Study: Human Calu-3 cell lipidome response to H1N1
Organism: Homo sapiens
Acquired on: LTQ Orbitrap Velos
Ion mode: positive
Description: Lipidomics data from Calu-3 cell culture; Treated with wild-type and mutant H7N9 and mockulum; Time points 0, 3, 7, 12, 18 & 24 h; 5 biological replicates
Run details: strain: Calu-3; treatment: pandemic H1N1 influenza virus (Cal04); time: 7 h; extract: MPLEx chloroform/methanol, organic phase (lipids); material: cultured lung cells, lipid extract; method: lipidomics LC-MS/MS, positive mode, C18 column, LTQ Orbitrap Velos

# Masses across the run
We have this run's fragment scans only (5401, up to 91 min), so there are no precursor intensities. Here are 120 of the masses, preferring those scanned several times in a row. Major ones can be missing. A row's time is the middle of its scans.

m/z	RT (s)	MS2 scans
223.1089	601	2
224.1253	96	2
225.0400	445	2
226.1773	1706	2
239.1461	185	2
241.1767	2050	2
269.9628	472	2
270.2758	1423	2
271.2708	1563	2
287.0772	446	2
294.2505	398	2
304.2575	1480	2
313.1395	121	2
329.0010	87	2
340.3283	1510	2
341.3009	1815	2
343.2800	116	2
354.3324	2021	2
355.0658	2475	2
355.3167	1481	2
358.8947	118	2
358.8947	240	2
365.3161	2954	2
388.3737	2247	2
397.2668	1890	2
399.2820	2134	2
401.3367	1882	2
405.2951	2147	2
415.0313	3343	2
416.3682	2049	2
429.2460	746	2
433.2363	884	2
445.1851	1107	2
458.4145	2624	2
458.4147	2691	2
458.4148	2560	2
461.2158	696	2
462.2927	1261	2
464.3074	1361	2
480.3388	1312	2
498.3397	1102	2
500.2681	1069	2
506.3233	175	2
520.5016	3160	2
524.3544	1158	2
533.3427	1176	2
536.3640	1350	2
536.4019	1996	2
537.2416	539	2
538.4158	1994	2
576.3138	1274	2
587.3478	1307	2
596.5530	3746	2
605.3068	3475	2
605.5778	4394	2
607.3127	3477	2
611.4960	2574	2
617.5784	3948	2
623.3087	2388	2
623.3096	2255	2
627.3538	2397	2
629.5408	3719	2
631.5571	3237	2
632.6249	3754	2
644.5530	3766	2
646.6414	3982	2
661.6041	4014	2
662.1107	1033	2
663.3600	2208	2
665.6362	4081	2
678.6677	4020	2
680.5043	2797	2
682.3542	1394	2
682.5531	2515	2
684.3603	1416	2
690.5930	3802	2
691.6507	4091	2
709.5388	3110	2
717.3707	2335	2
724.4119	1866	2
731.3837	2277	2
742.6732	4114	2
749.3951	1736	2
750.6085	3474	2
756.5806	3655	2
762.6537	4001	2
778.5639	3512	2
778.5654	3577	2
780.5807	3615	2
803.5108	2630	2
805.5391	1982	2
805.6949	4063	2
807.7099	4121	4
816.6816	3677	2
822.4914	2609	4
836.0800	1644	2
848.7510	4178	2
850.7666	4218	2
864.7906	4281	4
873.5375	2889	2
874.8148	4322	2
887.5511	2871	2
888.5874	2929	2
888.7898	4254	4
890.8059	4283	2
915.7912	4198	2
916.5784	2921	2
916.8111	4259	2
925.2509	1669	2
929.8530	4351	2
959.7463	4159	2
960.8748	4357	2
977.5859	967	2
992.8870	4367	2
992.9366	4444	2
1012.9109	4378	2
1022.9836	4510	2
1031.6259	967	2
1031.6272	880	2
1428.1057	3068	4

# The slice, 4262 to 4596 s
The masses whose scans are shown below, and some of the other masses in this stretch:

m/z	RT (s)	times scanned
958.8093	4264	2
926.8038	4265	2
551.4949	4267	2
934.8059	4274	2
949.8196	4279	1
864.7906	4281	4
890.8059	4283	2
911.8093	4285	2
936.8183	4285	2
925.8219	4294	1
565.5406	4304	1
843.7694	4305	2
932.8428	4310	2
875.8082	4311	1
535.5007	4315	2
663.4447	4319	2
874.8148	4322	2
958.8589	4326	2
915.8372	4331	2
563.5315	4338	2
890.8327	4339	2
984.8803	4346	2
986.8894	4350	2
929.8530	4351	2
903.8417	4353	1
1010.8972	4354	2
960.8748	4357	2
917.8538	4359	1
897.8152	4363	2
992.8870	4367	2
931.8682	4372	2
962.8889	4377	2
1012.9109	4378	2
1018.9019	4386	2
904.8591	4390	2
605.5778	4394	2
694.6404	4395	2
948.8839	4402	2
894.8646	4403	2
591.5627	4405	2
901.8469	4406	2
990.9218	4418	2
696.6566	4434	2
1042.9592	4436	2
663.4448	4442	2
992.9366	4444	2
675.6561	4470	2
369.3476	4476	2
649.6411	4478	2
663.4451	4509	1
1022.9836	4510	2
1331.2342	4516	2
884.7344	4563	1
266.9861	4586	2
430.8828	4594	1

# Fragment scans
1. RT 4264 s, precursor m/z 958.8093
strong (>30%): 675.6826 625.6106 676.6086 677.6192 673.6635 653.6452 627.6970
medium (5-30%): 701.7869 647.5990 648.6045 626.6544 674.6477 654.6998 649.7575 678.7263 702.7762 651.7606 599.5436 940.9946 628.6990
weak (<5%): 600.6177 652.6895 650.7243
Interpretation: Tentative composition C57H109NNaO8+. This ion alone may not settle the call.
Peak formulas, by exact mass:
- 625.6106 = C40H81O4+
- 626.6544 = C42H85NNa+
- 647.5990 = C42H79O4+
- 648.6045 = C43H79NNaO+
- 653.6452 = C42H85O4+
- 674.6477 = C44H84NO3+
- 676.6086 = C39H82NO7+
- 677.6192 = C45H82NaO2+
- 701.7869 = C50H101+

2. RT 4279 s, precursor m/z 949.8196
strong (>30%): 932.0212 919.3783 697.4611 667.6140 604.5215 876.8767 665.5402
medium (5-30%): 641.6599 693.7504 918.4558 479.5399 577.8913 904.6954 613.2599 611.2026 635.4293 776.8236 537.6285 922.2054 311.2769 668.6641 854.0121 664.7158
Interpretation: Tentative composition C62H109O6+. A better scan would help confirm this.

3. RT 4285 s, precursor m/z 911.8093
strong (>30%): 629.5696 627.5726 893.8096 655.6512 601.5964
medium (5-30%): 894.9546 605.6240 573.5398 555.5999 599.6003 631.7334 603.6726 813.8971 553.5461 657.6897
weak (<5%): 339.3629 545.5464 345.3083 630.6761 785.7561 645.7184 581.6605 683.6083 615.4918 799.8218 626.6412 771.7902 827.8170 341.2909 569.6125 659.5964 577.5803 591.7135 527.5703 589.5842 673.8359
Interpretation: Tentative composition C59H107O6+.
Peak formulas, by exact mass:
- 339.3629 = C23H47O+
- 599.6003 = C38H79O4+
- 605.6240 = C41H81O2+
- 627.5726 = C42H75O3+
- 629.5696 = C38H77O6+
- 657.6897 = C46H89O+

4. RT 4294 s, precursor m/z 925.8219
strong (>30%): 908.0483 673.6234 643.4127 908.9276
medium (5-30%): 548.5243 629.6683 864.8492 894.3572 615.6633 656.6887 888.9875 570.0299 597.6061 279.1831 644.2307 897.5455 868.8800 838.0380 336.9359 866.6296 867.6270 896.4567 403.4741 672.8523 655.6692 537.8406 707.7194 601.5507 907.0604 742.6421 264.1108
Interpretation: Tentative composition C60H109O6+.

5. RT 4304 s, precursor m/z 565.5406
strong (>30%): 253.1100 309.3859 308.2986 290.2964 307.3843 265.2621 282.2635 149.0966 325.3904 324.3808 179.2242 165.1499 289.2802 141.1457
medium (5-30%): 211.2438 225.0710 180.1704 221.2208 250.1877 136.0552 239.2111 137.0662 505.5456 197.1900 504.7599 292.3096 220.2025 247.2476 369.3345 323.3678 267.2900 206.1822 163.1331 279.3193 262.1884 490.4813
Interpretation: By mass alone: 163.1331 C8H19O3+, 149.0966 C10H13O+. No formula scored well. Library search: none.

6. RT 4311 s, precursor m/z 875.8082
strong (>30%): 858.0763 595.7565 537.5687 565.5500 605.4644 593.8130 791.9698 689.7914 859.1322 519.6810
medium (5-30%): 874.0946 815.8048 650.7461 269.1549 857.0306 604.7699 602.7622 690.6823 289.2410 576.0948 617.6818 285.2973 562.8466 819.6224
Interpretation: Tentative composition C56H107O6+. This ion alone may not settle the call.

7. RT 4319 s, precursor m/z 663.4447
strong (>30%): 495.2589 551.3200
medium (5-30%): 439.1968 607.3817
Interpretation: Candidate ion formulas, none certain: C38H63O9+ 0.22. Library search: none.

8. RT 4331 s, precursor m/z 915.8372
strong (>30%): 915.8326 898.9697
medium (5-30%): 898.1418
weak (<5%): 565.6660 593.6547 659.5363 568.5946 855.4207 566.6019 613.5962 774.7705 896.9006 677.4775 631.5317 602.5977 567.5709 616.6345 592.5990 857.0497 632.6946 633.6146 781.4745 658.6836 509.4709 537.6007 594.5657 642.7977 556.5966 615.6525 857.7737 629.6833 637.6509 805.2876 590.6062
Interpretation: Tentative composition C54H111N2O8+. A better scan would help confirm this.

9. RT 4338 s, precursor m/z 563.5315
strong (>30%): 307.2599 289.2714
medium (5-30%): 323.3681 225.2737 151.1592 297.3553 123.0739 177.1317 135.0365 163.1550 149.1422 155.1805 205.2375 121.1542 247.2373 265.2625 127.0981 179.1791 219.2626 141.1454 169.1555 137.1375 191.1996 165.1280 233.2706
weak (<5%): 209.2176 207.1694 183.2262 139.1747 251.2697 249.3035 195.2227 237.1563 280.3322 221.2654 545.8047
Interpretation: By mass alone: 165.1280 C11H17O+, 163.1550 C6H19N4O+. No formula scored well. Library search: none.

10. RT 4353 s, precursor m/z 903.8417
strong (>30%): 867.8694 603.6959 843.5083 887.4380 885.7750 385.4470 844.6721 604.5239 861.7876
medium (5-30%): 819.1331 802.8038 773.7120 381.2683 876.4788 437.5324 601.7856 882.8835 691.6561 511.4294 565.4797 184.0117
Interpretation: Tentative composition C58H111O6+. A better scan would help confirm this.

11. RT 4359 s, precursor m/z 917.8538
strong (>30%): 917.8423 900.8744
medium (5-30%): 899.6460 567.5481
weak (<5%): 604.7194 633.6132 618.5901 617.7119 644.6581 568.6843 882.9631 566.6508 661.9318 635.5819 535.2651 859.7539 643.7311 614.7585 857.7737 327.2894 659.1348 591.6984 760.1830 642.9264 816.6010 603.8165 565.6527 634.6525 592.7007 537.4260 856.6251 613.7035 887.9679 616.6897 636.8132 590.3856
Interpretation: Tentative composition C59H113O6+. A better scan would help confirm this.

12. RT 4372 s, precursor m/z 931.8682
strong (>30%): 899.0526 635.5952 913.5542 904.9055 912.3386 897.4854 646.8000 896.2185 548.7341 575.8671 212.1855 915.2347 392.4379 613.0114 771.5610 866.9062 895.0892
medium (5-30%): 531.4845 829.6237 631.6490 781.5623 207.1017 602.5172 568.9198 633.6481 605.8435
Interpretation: Tentative composition C60H115O6+.

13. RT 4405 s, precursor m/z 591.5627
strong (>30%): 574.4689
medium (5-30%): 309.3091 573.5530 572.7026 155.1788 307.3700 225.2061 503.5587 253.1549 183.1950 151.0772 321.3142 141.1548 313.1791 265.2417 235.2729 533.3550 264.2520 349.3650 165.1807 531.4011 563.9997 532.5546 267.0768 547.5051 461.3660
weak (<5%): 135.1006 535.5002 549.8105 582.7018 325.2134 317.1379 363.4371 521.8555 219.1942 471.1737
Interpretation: Neutral losses: H2O to 573.5530. By mass alone: 155.1788 C11H23+. No formula scored well. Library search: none.

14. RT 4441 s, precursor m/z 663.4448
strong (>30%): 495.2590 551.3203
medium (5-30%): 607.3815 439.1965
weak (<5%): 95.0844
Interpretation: Neutral losses: C4H8 to 607.3815. Candidate ion formulas, none certain: C38H63O9+ 0.20. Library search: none.

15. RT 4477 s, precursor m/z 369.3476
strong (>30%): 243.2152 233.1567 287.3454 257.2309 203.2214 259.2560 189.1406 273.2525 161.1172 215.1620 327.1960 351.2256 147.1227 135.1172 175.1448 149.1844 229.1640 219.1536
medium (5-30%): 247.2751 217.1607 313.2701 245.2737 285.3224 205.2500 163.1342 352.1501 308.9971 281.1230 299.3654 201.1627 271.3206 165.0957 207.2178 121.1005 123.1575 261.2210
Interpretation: By mass alone: 135.1172 C10H15+, 121.1005 C9H13+. No formula scored well. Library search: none.

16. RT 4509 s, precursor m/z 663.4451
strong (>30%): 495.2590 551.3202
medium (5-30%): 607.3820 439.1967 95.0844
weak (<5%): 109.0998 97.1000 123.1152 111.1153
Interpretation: Neutral losses: C4H8 to 607.3820. Candidate ion formulas, none certain: C38H63O9+ 0.26. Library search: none.

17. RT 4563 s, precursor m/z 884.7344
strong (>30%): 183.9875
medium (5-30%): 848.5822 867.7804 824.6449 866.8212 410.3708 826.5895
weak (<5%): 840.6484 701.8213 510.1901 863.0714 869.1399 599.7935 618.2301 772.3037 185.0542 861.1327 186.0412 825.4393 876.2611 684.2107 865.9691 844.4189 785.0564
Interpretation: Tentative composition C52H101NO7P+. The selected precursor is its M+2 isotope peak.

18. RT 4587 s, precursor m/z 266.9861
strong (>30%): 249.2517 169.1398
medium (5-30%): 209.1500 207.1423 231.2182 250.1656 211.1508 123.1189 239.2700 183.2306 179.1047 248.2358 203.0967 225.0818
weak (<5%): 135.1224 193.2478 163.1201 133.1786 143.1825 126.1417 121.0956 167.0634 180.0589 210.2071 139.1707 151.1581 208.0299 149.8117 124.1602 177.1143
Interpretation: Likely inorganic or metal-containing ion. A better scan would help confirm this.

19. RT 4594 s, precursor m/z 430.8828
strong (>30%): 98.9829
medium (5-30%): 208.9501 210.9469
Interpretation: Likely inorganic or metal-containing ion.

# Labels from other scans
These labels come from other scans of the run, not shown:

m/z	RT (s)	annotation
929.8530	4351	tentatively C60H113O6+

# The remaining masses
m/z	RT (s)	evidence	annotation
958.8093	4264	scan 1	tentatively C57H109NNaO8+
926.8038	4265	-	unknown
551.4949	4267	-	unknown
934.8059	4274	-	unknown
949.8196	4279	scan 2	tentatively C62H109O6+
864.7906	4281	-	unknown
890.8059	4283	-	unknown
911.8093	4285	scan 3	tentatively C59H107O6+
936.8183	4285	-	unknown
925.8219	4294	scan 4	tentatively C60H109O6+
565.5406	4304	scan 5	unknown
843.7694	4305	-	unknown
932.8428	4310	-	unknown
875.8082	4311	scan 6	tentatively C56H107O6+
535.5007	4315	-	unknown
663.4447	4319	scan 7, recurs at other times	unknown (perhaps background, or a peak's tail)
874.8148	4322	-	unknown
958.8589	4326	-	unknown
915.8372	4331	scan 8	tentatively C54H111N2O8+
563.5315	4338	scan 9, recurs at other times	unknown (perhaps background, or a peak's tail)
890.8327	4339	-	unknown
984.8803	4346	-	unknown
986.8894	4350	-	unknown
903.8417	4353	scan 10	tentatively C58H111O6+
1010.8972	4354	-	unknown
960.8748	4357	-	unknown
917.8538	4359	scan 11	tentatively C59H113O6+
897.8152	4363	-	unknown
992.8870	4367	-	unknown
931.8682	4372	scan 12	tentatively C60H115O6+
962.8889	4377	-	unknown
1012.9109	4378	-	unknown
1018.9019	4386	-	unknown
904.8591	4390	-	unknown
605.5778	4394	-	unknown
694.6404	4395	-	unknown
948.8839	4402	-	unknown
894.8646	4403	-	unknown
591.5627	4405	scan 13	unknown
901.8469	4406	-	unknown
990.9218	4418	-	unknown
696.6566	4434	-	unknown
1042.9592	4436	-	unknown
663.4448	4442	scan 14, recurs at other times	unknown (perhaps background, or a peak's tail)
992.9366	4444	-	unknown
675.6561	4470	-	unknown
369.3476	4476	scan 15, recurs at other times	unknown (perhaps background, or a peak's tail)
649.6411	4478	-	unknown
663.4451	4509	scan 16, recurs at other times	unknown (perhaps background, or a peak's tail)
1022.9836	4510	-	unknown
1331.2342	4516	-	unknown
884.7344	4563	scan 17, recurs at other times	perhaps an isotope peak of C52H101NO7P+ (perhaps background, or a peak's tail)
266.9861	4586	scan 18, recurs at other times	probably an inorganic or metal-containing ion (perhaps background, or a peak's tail)
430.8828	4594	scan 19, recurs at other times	probably an inorganic or metal-containing ion (perhaps background, or a peak's tail)